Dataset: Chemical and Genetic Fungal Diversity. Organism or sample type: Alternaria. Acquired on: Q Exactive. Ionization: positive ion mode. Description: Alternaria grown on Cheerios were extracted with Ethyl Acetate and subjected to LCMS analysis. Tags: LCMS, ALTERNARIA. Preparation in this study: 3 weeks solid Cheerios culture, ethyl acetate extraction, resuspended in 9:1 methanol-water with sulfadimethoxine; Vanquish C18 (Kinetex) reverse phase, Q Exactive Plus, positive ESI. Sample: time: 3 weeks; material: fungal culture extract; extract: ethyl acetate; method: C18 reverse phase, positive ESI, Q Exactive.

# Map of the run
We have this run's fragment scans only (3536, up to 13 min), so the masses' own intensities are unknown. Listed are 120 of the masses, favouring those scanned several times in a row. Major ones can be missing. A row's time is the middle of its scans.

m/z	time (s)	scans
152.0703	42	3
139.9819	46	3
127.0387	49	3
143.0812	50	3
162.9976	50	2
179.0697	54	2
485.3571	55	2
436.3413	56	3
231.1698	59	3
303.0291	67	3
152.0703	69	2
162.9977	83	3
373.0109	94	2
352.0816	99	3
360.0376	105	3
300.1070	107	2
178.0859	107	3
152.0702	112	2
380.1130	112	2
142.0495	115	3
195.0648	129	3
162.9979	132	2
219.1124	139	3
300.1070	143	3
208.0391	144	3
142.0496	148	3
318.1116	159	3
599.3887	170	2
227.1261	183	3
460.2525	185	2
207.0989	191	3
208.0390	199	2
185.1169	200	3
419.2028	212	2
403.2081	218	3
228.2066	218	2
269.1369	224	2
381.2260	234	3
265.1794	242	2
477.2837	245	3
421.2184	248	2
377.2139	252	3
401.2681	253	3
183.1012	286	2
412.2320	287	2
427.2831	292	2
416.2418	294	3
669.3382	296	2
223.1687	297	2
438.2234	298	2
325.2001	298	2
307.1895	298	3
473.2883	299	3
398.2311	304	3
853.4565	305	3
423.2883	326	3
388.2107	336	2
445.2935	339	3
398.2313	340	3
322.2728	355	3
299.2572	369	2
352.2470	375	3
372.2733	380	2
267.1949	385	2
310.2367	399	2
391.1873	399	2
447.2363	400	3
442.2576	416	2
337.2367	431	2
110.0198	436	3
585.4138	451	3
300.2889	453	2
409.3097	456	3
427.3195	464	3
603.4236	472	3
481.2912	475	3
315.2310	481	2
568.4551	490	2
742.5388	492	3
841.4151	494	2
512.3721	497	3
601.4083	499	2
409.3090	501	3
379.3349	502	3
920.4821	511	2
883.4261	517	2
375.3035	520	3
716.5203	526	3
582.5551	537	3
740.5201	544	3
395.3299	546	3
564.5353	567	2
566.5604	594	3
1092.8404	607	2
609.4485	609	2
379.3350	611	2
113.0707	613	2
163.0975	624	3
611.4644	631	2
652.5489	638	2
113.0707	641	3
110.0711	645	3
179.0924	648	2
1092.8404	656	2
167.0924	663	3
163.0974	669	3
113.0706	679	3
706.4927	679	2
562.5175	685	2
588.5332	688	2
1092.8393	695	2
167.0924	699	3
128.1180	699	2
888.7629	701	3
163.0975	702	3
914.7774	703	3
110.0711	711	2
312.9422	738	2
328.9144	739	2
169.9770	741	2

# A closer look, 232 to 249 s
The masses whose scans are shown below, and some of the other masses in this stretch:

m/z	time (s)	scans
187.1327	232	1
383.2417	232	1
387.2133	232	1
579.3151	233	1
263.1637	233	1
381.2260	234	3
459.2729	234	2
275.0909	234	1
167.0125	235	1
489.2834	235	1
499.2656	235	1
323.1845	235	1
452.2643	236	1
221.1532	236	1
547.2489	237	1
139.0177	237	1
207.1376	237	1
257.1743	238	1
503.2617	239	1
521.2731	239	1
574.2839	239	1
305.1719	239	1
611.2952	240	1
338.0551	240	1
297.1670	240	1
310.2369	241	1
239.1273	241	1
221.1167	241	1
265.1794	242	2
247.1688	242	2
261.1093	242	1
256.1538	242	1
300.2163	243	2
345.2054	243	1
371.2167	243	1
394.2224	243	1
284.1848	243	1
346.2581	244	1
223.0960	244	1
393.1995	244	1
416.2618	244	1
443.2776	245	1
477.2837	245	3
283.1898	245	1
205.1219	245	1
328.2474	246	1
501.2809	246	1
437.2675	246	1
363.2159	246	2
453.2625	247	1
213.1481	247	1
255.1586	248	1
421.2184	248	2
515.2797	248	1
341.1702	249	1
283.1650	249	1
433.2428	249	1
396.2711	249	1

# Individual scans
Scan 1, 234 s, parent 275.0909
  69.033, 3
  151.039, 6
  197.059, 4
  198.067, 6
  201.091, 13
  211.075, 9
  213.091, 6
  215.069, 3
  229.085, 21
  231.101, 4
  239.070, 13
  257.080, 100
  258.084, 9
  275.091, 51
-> C15H15O5+; most likely C15H14O5 as [M+H]+. No structure assigned. Class: Benzopyrans.
Ranked candidates: Altenuene, COc1cc(O)c2c(c1)C1=CC(O)C(O)CC1(C)OC2=O as [M+H-H2O]+, p=6% | (R)Semivioxanthin, COc1cc(O)c2c(O)c3c(cc2c1)CC(C)OC3=O as [M+H]+, p=5% | COc1cc(O)c2c(c1)C1=CC(=O)CCC1(C)OC2=O as [M+H]+ (in silico), p=3% | something else, p=86%
Peaks: m/z 151.039 C8H7O3+ loss of C7H8O2 | m/z 201.091 C13H13O2+ loss of C2H2O3 | m/z 211.075 C14H11O2+ loss of CH2O2 + H2O | m/z 213.091 C14H13O2+ loss of CH2O3 | m/z 229.085 C14H13O3+ loss of CH2O2 | m/z 239.070 C15H11O3+ loss of 2 H2O | m/z 257.080 C15H13O4+ loss of H2O | m/z 275.091 C15H15O5+ precursor

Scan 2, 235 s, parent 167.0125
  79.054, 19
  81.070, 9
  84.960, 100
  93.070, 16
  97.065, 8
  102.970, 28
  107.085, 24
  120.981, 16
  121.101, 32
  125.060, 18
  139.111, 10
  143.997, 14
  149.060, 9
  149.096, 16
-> Probably not a sample metabolite as such: calcium adduct ion, CaC5H7N2O2+. This scan alone may not settle the call.

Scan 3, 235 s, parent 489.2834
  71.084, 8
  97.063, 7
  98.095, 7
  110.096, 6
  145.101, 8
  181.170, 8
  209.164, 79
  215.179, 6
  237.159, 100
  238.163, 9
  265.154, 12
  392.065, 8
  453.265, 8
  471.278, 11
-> Tentative composition C28H41O7+. This scan alone may not settle the call. Much of the strong signal is not assigned to this ion.

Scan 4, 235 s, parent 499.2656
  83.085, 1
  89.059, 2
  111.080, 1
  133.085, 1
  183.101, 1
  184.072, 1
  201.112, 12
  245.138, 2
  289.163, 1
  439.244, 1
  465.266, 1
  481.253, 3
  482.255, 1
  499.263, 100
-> C27H40NaO7+; most likely C27H40O7 as [M+Na]+. No structure assigned. Another ion of the same compound would help confirm this.
Peaks: m/z 83.085 C6H11+ | m/z 111.080 C7H11O+ | m/z 183.101 C10H15O3+ | m/z 201.112 C10H17O4+ | m/z 245.138 C12H21O5+ | m/z 289.163 C14H25O6+ | m/z 439.244 C25H36NaO5+ loss of C2H4O2 | m/z 499.263 C27H40NaO7+ precursor

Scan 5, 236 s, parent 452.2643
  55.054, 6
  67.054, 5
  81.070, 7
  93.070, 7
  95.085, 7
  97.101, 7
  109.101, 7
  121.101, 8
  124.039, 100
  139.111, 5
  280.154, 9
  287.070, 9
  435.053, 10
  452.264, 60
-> By mass alone: 139.111 C9H15O+, 124.039 C6H6NO2+, 109.101 C8H13+, 97.101 C7H13+, 95.085 C7H11+, 93.070 C7H9+, 81.070 C6H9+, 67.054 C5H7+, 55.054 C4H7+. Formula: undetermined. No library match.

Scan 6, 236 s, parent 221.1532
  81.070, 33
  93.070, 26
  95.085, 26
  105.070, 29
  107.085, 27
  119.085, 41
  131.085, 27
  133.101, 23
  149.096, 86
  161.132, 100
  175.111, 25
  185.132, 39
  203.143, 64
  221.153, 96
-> Composition C14H21O2+; not identified further.
Peaks: m/z 81.070 C6H9+ loss of C8H12O2 | m/z 93.070 C7H9+ loss of C7H12O2 | m/z 95.085 C7H11+ loss of C7H10O2 | m/z 105.070 C8H9+ loss of C6H12O2 | m/z 107.085 C8H11+ loss of C6H10O2 | m/z 119.085 C9H11+ loss of C5H10O2 | m/z 131.085 C10H11+ loss of C4H10O2 | m/z 149.096 C10H13O+ loss of C4H8O | m/z 161.132 C12H17+ loss of C2H4O2 | m/z 175.111 C12H15O+ loss of C2H6O | m/z 185.132 C14H17+ loss of 2 H2O | m/z 203.143 C14H19O+ loss of H2O | m/z 221.153 C14H21O2+ precursor

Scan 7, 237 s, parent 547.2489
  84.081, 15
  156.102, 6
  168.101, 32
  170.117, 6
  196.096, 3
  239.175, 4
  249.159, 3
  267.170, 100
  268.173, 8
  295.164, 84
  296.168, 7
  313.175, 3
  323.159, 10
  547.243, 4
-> Tentative formulas, best first: C24H39N2O12+, score 0.83. If right, neutral C24H38N2O12, [M+H]+. Assuming C24H39N2O12+: fragment formulas: 323.159 C16H23N2O5+, 295.164 C15H23N2O4+, 267.170 C14H23N2O3+, 170.117 C9H16NO2+, 168.101 C9H14NO2+, 156.102 C8H14NO2+, 84.081 C5H10N+. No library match.

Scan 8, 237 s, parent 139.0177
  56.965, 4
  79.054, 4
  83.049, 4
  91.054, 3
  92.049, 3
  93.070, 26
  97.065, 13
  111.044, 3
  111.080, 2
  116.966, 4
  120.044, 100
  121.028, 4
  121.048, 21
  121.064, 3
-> Probably not a sample metabolite as such: calcium adduct ion, CaC4H7N2O+. This scan alone may not settle the call.

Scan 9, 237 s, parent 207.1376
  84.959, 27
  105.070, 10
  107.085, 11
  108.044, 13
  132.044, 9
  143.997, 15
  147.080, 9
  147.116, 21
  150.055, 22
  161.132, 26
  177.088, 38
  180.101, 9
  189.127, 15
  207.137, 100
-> Neutral losses: H2O to 189.127, CH2O2 to 161.132, C2H4O2 to 147.116. By mass alone: 161.132 C12H17+, 147.116 C11H15+, 107.085 C8H11+, 105.070 C8H9+. Formula: undetermined. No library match.

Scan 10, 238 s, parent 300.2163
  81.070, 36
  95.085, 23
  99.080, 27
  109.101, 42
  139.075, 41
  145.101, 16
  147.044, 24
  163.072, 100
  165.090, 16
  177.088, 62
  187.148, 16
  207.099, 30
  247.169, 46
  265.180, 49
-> C16H30NO4+; most likely C16H26O4 as [M+NH4]+. No structure assigned.
Peaks: m/z 81.070 C6H9+ | m/z 95.085 C7H11+ | m/z 99.080 C6H11O+ | m/z 109.101 C8H13+ loss of C8H17NO4 | m/z 139.075 C8H11O2+ loss of C8H19NO2 | m/z 145.101 C11H13+ | m/z 147.044 C9H7O2+ | m/z 165.090 C10H13O2+ | m/z 187.148 C14H19+ | m/z 247.169 C16H23O2+ loss of 2 H2O + NH3 | m/z 265.180 C16H25O3+ loss of H2O + NH3

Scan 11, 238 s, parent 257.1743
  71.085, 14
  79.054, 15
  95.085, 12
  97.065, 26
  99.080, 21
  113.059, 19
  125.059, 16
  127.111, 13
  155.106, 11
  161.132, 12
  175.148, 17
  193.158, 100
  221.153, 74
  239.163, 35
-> Composition C14H25O4+; not identified further.
Peaks: m/z 71.085 C5H11+ loss of C9H14O4 | m/z 79.054 C6H7+ loss of C8H18O4 | m/z 95.085 C7H11+ loss of C7H14O4 | m/z 97.065 C6H9O+ loss of C8H16O3 | m/z 99.080 C6H11O+ loss of C8H14O3 | m/z 113.059 C6H9O2+ loss of C8H16O2 | m/z 125.059 C7H9O2+ loss of C7H16O2 | m/z 127.111 C8H15O+ loss of C6H10O3 | m/z 155.106 C9H15O2+ loss of C5H10O2 | m/z 161.132 C12H17+ | m/z 175.148 C13H19+ | m/z 193.158 C13H21O+ loss of CH2O2 + H2O | m/z 221.153 C14H21O2+ loss of 2 H2O | m/z 239.163 C14H23O3+ loss of H2O

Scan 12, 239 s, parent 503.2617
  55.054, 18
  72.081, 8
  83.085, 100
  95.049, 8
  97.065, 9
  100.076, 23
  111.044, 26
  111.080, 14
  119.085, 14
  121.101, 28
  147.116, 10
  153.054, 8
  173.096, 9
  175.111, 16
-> Tentative composition C26H40NaO8+. This scan alone may not settle the call.
Peaks: m/z 55.054 C4H7+ | m/z 83.085 C6H11+ | m/z 95.049 C6H7O+ | m/z 97.065 C6H9O+ | m/z 111.044 C6H7O2+ | m/z 111.080 C7H11O+ | m/z 119.085 C9H11+ | m/z 147.116 C11H15+ | m/z 153.054 C8H9O3+ | m/z 173.096 C12H13O+ | m/z 175.111 C12H15O+

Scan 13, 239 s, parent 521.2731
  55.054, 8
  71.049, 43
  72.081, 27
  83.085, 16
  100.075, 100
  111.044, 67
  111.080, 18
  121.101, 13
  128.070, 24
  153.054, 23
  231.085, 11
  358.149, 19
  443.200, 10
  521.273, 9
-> By mass alone: 153.054 C8H9O3+, 128.070 C6H10NO2+, 111.080 C7H11O+, 111.044 C6H7O2+, 100.075 C5H10NO+, 83.085 C6H11+, 72.081 C4H10N+, 71.049 C4H7O+, 55.054 C4H7+. Formula: undetermined. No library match.

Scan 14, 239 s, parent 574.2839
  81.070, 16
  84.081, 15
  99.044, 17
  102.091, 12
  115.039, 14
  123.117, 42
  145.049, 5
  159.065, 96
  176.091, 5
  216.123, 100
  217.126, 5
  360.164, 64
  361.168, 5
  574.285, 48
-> Tentative composition C27H44NO12+.
Peaks: m/z 81.070 C6H9+ | m/z 84.081 C5H10N+ | m/z 99.044 C5H7O2+ | m/z 102.091 C5H12NO+ | m/z 115.039 C5H7O3+ | m/z 123.117 C9H15+ | m/z 145.049 C6H9O4+ | m/z 159.065 C7H11O4+ | m/z 176.091 C7H14NO4+ | m/z 216.123 C10H18NO4+ | m/z 360.164 C16H26NO8+ | m/z 574.285 C27H44NO12+ precursor

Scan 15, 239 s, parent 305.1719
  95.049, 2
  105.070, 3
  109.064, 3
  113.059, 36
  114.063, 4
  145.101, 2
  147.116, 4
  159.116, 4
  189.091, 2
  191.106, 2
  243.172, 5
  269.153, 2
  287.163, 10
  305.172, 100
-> Elutes with scan 10, and together they fit one molecule, C16H26O4, as [M+NH4]+ there and [M+Na]+ here. So this ion is probably C16H26NaO4+.
Peaks: m/z 95.049 C6H7O+ | m/z 105.070 C8H9+ | m/z 109.064 C7H9O+ loss of C9H17NaO3 | m/z 113.059 C6H9O2+ loss of C10H17NaO2 | m/z 145.101 C11H13+ | m/z 147.116 C11H15+ loss of C5H11NaO4 | m/z 159.116 C12H15+ | m/z 191.106 C12H15O2+ | m/z 243.172 C15H24NaO+ loss of CH2O3 | m/z 305.172 C16H26NaO4+ precursor

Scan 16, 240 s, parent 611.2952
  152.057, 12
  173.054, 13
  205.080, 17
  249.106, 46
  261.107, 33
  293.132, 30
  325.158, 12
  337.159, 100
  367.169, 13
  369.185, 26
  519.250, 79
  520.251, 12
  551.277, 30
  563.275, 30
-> Formula: undetermined. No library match.

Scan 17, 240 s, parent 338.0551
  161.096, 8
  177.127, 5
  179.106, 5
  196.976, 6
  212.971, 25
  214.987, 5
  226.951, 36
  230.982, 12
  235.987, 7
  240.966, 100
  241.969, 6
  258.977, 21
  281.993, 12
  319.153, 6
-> Reads as inorganic or metal-containing ion. This scan alone may not settle the call.

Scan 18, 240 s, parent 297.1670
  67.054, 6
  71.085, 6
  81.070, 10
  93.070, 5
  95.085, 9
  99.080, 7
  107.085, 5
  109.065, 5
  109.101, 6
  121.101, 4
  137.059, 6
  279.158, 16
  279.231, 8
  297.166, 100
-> Tentative composition C14H26NaO5+. This scan alone may not settle the call.
Peaks: m/z 67.054 C5H7+ | m/z 71.085 C5H11+ | m/z 81.070 C6H9+ | m/z 93.070 C7H9+ | m/z 95.085 C7H11+ | m/z 99.080 C6H11O+ loss of C8H15NaO4 | m/z 107.085 C8H11+ | m/z 109.065 C7H9O+ | m/z 109.101 C8H13+ loss of C6H13NaO5 | m/z 137.059 C8H9O2+ | m/z 297.166 C14H26NaO5+ precursor

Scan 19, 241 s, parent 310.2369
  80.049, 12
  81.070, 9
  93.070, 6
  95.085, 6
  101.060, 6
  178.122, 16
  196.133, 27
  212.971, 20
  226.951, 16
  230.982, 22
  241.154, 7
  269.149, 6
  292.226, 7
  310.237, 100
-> Composition C18H32NO3+; not identified further.
Peaks: m/z 80.049 C5H6N+ | m/z 81.070 C6H9+ | m/z 93.070 C7H9+ | m/z 95.085 C7H11+ | m/z 101.060 C5H9O2+ | m/z 178.122 C11H16NO+ loss of C7H16O2 | m/z 196.133 C11H18NO2+ loss of C7H14O | m/z 292.226 C18H30NO2+ loss of H2O | m/z 310.237 C18H32NO3+ precursor

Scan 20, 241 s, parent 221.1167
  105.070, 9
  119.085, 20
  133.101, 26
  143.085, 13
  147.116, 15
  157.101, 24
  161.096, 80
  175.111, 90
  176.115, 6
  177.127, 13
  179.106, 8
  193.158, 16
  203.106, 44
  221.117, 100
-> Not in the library, but it fragments like Terrecyclic Acid (C=C1C(=O)CC2C3CCC(C(=O)O)C12CC3(C)C) offset by -28.0313 = -C2H4. That gives C13H16O3 ([M+H]+). The link is tentative.
Peaks: m/z 105.070 C8H9+ loss of C5H8O3 | m/z 119.085 C9H11+ loss of C4H6O3 | m/z 143.085 C11H11+ loss of C2H6O3 | m/z 147.116 C11H15+ loss of C2H2O3 | m/z 157.101 C12H13+ loss of CH2O2 + H2O | m/z 161.096 C11H13O+ loss of C2H4O2 | m/z 175.111 C12H15O+ loss of CH2O2 | m/z 177.127 C12H17O+ loss of CO2 | m/z 179.106 C11H15O2+ loss of C2H2O | m/z 203.106 C13H15O2+ loss of H2O | m/z 221.117 C13H17O3+ precursor

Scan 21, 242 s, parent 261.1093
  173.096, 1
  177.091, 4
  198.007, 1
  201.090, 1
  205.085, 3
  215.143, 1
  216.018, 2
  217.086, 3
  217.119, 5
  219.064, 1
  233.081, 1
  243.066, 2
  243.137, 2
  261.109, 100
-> C13H18NaO4+; most likely C13H18O4 as [M+Na]+. No structure assigned.
Peaks: m/z 173.096 C12H13O+ | m/z 177.091 C11H13O2+ loss of C2H5NaO2 | m/z 201.090 C13H13O2+ | m/z 205.085 C12H13O3+ | m/z 217.119 C12H18NaO2+ loss of CO2 | m/z 261.109 C13H18NaO4+ precursor

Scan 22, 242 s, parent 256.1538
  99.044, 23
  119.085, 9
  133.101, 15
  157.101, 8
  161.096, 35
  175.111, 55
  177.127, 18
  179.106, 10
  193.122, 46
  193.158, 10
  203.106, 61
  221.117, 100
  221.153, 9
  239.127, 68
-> Appears at about the same time as scan 21, and the two masses fit one molecule, C13H18O4, as [M+Na]+ there and [M+NH4]+ here. So this ion is probably C13H22NO4+.
Peaks: m/z 99.044 C5H7O2+ loss of C8H15NO2 | m/z 119.085 C9H11+ loss of C4H11NO4 | m/z 157.101 C12H13+ | m/z 161.096 C11H13O+ | m/z 175.111 C12H15O+ | m/z 177.127 C12H17O+ loss of CH5NO3 | m/z 193.122 C12H17O2+ loss of CH5NO2 | m/z 203.106 C13H15O2+ loss of 2 H2O + NH3 | m/z 221.117 C13H17O3+ loss of H2O + NH3 | m/z 239.127 C13H19O4+ loss of NH3

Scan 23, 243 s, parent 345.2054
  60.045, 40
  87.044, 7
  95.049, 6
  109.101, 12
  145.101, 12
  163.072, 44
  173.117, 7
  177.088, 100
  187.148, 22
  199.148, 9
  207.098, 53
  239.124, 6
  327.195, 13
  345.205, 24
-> Composition C21H29O4+; not identified further. Much of the strong signal is not assigned to this ion.

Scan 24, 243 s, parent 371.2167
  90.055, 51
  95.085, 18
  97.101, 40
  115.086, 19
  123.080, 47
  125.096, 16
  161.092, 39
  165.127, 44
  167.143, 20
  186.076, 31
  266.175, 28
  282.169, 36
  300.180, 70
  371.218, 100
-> Composition C18H31N2O6+; not identified further. Another ion of the same compound would help confirm this.
Peaks: m/z 90.055 C3H8NO2+ | m/z 95.085 C7H11+ | m/z 97.101 C7H13+ | m/z 115.086 C5H11N2O+ | m/z 123.080 C8H11O+ | m/z 125.096 C8H13O+ | m/z 161.092 C6H13N2O3+ | m/z 165.127 C11H17O+ | m/z 167.143 C11H19O+ | m/z 186.076 C8H12NO4+ loss of C10H19NO2 | m/z 266.175 C15H24NO3+ loss of C3H7NO3 | m/z 282.169 C15H24NO4+ loss of C3H7NO2 | m/z 300.180 C15H26NO5+ loss of C3H5NO | m/z 371.218 C18H31N2O6+ precursor

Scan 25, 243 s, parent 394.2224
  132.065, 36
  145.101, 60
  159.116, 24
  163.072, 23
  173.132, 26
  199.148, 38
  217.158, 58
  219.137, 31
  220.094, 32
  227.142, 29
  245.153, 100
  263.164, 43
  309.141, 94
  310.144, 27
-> Composition C21H32NO6+; not identified further.
Peaks: m/z 132.065 C5H10NO3+ | m/z 145.101 C11H13+ | m/z 159.116 C12H15+ | m/z 173.132 C13H17+ | m/z 199.148 C15H19+ loss of C6H13NO6 | m/z 217.158 C15H21O+ loss of C6H11NO5 | m/z 219.137 C14H19O2+ loss of C7H13NO4 | m/z 227.142 C16H19O+ loss of C5H13NO5 | m/z 245.153 C16H21O2+ loss of C5H11NO4 | m/z 263.164 C16H23O3+ loss of C5H9NO3

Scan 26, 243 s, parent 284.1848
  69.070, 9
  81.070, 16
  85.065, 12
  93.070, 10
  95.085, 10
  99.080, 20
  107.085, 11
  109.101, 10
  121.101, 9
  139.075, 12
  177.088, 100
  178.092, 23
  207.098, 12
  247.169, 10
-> C15H26NO4+; most likely C15H22O4 as [M+NH4]+. No structure assigned. Much of the strong signal is not assigned to this ion.

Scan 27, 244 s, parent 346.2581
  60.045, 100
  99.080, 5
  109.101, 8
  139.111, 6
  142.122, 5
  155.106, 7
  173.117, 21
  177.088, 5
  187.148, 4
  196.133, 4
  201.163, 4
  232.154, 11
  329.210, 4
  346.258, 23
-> Tentative composition C18H36NO5+.
Peaks: m/z 60.045 C2H6NO+ | m/z 99.080 C6H11O+ | m/z 109.101 C8H13+ | m/z 139.111 C9H15O+ | m/z 142.122 C8H16NO+ | m/z 155.106 C9H15O2+ loss of C9H21NO3 | m/z 173.117 C9H17O3+ loss of C9H19NO2 | m/z 187.148 C14H19+ | m/z 232.154 C11H22NO4+ loss of C7H14O | m/z 346.258 C18H36NO5+ precursor

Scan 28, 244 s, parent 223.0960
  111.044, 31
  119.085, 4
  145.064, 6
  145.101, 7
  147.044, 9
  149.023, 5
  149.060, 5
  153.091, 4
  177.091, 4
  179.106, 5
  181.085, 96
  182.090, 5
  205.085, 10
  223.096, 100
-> Composition C12H15O4+; not identified further.
Peaks: m/z 111.044 C6H7O2+ loss of C6H8O2 | m/z 119.085 C9H11+ loss of C3H4O4 | m/z 145.064 C10H9O+ loss of C2H6O3 | m/z 145.101 C11H13+ loss of CH2O4 | m/z 147.044 C9H7O2+ loss of C3H8O2 | m/z 149.023 C8H5O3+ loss of C4H10O | m/z 149.060 C9H9O2+ loss of C3H6O2 | m/z 153.091 C9H13O2+ loss of C3H2O2 | m/z 177.091 C11H13O2+ loss of CH2O2 | m/z 179.106 C11H15O2+ loss of CO2 | m/z 181.085 C10H13O3+ loss of C2H2O | m/z 205.085 C12H13O3+ loss of H2O | m/z 223.096 C12H15O4+ precursor

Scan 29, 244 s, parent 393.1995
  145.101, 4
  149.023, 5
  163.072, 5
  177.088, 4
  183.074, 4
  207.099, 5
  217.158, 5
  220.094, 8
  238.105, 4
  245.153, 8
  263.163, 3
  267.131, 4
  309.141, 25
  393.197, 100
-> C18H30N2NaO6+; most likely C18H30N2O6 as [M+Na]+. No structure assigned. This scan alone may not settle the call.
Ranked candidates for C18H30N2O6 [M+Na]+: CC(C)OCCOCc1ccc(OCC(O)CN(N=O)C(C)C)cc1O (in silico), p=6% | CC(C)OCCOCc1ccc(OCC(O)CN(N=O)C(C)C)c(O)c1 (in silico), p=3% | CC(CO)OCCOCc1ccc(OCC(O)CN(N=O)C(C)C)cc1 (in silico), p=3% | something else, p=88%
Peaks: m/z 145.101 C11H13+ | m/z 149.023 C8H5O3+ | m/z 163.072 C8H12NaO2+ | m/z 177.088 C9H14NaO2+ | m/z 183.074 C6H12N2NaO3+ | m/z 207.099 C10H16NaO3+ loss of C8H14N2O3 | m/z 217.158 C15H21O+ loss of C3H9N2NaO5 | m/z 220.094 C10H15NNaO3+ loss of C8H15NO3 | m/z 238.105 C10H17NNaO4+ loss of C8H13NO2 | m/z 245.153 C16H21O2+ | m/z 263.163 C16H23O3+ loss of C2H7N2NaO3 | m/z 267.131 C11H20N2NaO4+ loss of C7H10O2 | m/z 309.141 C13H22N2NaO5+ loss of C5H8O | m/z 393.197 C18H30N2NaO6+ precursor

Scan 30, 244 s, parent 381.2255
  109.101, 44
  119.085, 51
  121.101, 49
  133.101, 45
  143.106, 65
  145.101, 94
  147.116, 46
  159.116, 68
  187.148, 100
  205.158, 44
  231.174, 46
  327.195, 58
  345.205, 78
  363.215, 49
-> Composition C21H33O6+; not identified further.
Peaks: m/z 109.101 C8H13+ | m/z 119.085 C9H11+ | m/z 143.106 C8H15O2+ | m/z 145.101 C11H13+ | m/z 147.116 C11H15+ | m/z 159.116 C12H15+ | m/z 187.148 C14H19+ loss of C7H14O6 | m/z 205.158 C14H21O+ loss of C7H12O5 | m/z 231.174 C16H23O+ loss of C5H10O5 | m/z 327.195 C21H27O3+ loss of 3 H2O | m/z 345.205 C21H29O4+ loss of 2 H2O | m/z 363.215 C21H31O5+ loss of H2O

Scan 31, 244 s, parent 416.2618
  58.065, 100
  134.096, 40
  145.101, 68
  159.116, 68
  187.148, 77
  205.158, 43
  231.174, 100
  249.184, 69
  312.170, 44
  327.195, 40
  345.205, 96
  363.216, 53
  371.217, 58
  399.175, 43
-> Tentative composition C21H38NO7+. This scan alone may not settle the call.
Peaks: m/z 145.101 C11H13+ | m/z 159.116 C12H15+ | m/z 187.148 C14H19+ | m/z 205.158 C14H21O+ | m/z 249.184 C16H25O2+ loss of C5H13NO5 | m/z 327.195 C21H27O3+ | m/z 345.205 C21H29O4+ | m/z 363.216 C21H31O5+ loss of 2 H2O + NH3

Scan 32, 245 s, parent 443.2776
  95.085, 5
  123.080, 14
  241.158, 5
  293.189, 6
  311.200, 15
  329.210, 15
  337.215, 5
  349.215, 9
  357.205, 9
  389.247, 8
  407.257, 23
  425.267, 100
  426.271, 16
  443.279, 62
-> Composition C27H39O5+; not identified further.
Peaks: m/z 95.085 C7H11+ | m/z 123.080 C8H11O+ | m/z 241.158 C17H21O+ | m/z 293.189 C21H25O+ loss of C6H14O4 | m/z 311.200 C21H27O2+ loss of C6H12O3 | m/z 329.210 C21H29O3+ loss of C6H10O2 | m/z 337.215 C23H29O2+ loss of C4H10O3 | m/z 349.215 C24H29O2+ | m/z 357.205 C22H29O4+ loss of C5H10O | m/z 389.247 C27H33O2+ loss of 3 H2O | m/z 407.257 C27H35O3+ loss of 2 H2O | m/z 425.267 C27H37O4+ loss of H2O | m/z 443.279 C27H39O5+ precursor

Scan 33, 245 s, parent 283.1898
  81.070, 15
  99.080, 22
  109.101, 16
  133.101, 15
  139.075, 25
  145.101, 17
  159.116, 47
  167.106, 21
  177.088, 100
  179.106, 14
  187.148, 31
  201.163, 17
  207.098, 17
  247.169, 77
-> Elutes with scan 10, and the two masses fit one molecule, C16H26O4, as [M+NH4]+ there and [M+H]+ here. So this ion is probably C16H27O4+.
Peaks: m/z 81.070 C6H9+ | m/z 99.080 C6H11O+ loss of C10H16O3 | m/z 109.101 C8H13+ loss of C8H14O4 | m/z 139.075 C8H11O2+ loss of C8H16O2 | m/z 145.101 C11H13+ | m/z 167.106 C10H15O2+ loss of C6H12O2 | m/z 179.106 C11H15O2+ loss of C5H12O2 | m/z 187.148 C14H19+ | m/z 201.163 C15H21+ | m/z 247.169 C16H23O2+ loss of 2 H2O

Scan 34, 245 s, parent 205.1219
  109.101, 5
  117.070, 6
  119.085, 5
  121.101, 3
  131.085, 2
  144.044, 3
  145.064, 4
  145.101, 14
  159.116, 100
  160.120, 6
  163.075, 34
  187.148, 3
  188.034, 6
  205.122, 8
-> Composition C13H17O2+; not identified further.
Peaks: m/z 109.101 C8H13+ loss of C5H4O2 | m/z 117.070 C9H9+ loss of C4H8O2 | m/z 119.085 C9H11+ loss of C4H6O2 | m/z 145.101 C11H13+ loss of C2H4O2 | m/z 159.116 C12H15+ loss of CH2O2 | m/z 163.075 C10H11O2+ loss of C3H6 | m/z 205.122 C13H17O2+ precursor

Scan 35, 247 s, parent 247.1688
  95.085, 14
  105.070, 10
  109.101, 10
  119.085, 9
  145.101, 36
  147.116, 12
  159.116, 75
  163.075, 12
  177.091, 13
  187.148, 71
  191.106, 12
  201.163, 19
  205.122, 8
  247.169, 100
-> Appears at about the same time as scan 10, and together they fit one molecule, C16H26O4, as [M+NH4]+ there and [M+H-2H2O]+ here. The ion is then C16H23O2+.
Peaks: m/z 95.085 C7H11+ loss of C9H12O2 | m/z 105.070 C8H9+ loss of C8H14O2 | m/z 109.101 C8H13+ loss of C8H10O2 | m/z 119.085 C9H11+ loss of C7H12O2 | m/z 145.101 C11H13+ loss of C5H10O2 | m/z 147.116 C11H15+ loss of C5H8O2 | m/z 159.116 C12H15+ loss of C4H8O2 | m/z 163.075 C10H11O2+ loss of C6H12 | m/z 177.091 C11H13O2+ loss of C5H10 | m/z 187.148 C14H19+ loss of C2H4O2 | m/z 191.106 C12H15O2+ loss of C4H8 | m/z 201.163 C15H21+ loss of CH2O2 | m/z 205.122 C13H17O2+ loss of C3H6 | m/z 247.169 C16H23O2+ precursor

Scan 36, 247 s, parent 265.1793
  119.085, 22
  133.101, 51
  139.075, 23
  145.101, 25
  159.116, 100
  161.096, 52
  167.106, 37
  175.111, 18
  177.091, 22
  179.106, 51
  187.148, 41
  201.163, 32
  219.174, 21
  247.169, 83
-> Appears at about the same time as scan 10, and together they fit one molecule, C16H26O4, as [M+NH4]+ there and [M+H-H2O]+ here. So this ion is probably C16H25O3+.
Peaks: m/z 119.085 C9H11+ loss of C7H14O3 | m/z 139.075 C8H11O2+ loss of C8H14O | m/z 145.101 C11H13+ loss of C5H12O3 | m/z 159.116 C12H15+ loss of C4H10O3 | m/z 161.096 C11H13O+ loss of C5H12O2 | m/z 167.106 C10H15O2+ loss of C6H10O | m/z 175.111 C12H15O+ loss of C4H10O2 | m/z 177.091 C11H13O2+ loss of C5H12O | m/z 179.106 C11H15O2+ loss of C5H10O | m/z 187.148 C14H19+ loss of C2H6O3 | m/z 201.163 C15H21+ loss of CH2O2 + H2O | m/z 219.174 C15H23O+ loss of CH2O2 | m/z 247.169 C16H23O2+ loss of H2O

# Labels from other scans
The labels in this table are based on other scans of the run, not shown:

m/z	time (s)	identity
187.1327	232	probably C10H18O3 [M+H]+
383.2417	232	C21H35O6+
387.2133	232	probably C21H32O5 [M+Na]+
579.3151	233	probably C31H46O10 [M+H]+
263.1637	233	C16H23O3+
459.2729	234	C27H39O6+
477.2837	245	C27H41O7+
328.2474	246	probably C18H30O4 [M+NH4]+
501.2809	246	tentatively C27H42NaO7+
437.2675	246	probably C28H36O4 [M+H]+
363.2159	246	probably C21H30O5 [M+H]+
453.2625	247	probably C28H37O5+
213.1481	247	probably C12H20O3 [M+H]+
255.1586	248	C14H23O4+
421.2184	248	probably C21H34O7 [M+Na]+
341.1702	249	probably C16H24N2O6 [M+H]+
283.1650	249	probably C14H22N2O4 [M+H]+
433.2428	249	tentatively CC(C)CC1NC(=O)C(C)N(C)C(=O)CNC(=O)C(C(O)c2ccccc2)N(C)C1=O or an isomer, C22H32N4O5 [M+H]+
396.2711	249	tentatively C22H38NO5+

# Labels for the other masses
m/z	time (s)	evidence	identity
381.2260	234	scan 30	C21H33O6+
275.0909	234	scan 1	probably C15H14O5 [M+H]+
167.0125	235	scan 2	probably a calcium adduct ion
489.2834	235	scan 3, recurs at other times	tentatively C28H41O7+ (the spectrum may be mixed) (perhaps background, or a peak's tail)
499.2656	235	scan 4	probably C27H40O7 [M+Na]+
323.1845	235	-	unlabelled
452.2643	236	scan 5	unlabelled
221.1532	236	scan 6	C14H21O2+
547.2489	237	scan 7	unlabelled
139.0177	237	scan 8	probably a calcium adduct ion
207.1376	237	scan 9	unlabelled
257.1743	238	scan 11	C14H25O4+
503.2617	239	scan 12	tentatively C26H40NaO8+
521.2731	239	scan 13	unlabelled
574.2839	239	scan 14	tentatively C27H44NO12+
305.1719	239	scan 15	probably C16H26O4 [M+Na]+
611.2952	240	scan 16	unlabelled
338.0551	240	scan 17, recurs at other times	probably an inorganic or metal-containing ion (perhaps background, or a peak's tail)
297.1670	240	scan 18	tentatively C14H26NaO5+
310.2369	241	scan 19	C18H32NO3+
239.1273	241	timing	probably [M+H]+ of the molecule that gives 256.1538 (C13H18O4)
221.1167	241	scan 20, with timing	probably [M+H-H2O]+ of the molecule that gives 256.1538 (C13H18O4)
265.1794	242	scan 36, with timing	probably [M+H-H2O]+ of the molecule that gives 283.1898 (C16H26O4)
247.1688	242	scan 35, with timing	probably [M+H-2H2O]+ of the molecule that gives 283.1898 (C16H26O4)
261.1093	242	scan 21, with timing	probably [M+Na]+ of the molecule that gives 256.1538 (C13H18O4)
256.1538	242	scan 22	probably C13H18O4 [M+NH4]+
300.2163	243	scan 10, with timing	probably [M+NH4]+ of the molecule that gives 283.1898 (C16H26O4)
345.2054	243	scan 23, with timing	probably [M+H-H2O]+ of the molecule that gives 363.2159 (C21H30O5)
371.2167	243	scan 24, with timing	probably [M+H]+ of the molecule that gives 393.1995 (C18H30N2O6)
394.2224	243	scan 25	C21H32NO6+
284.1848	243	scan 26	probably C15H22O4 [M+NH4]+ (the spectrum may be mixed)
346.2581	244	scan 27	tentatively C18H36NO5+
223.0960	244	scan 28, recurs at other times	C12H15O4+ (perhaps background, or a peak's tail)
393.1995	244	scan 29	probably C18H30N2O6 [M+Na]+
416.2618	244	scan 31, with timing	probably [M+NH4]+ of the molecule that gives 421.2184 (C21H34O7)
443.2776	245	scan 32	C27H39O5+
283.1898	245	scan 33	probably C16H26O4 [M+H]+
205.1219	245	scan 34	C13H17O2+
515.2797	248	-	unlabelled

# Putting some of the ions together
- At 242 s, 4 masses probably come from one molecule, C13H18O4: 256.1538 [M+NH4]+, 239.1273 [M+H]+, 261.1093 [M+Na]+ and 221.1167 [M+H-H2O]+.
- At 244 s, 2 masses probably come from one molecule, C18H30N2O6: 393.1995 [M+Na]+ and 371.2167 [M+H]+.
- At 245 s, 4 masses probably come from one molecule, C16H26O4: 283.1898 [M+H]+, 300.2163 [M+NH4]+, 265.1794 [M+H-H2O]+ and 247.1688 [M+H-2H2O]+.
- At 246 s, 2 masses probably come from one molecule, C21H30O5: 363.2159 [M+H]+ and 345.2054 [M+H-H2O]+.
- At 248 s, 2 masses probably come from one molecule, C21H34O7: 421.2184 [M+Na]+ and 416.2618 [M+NH4]+.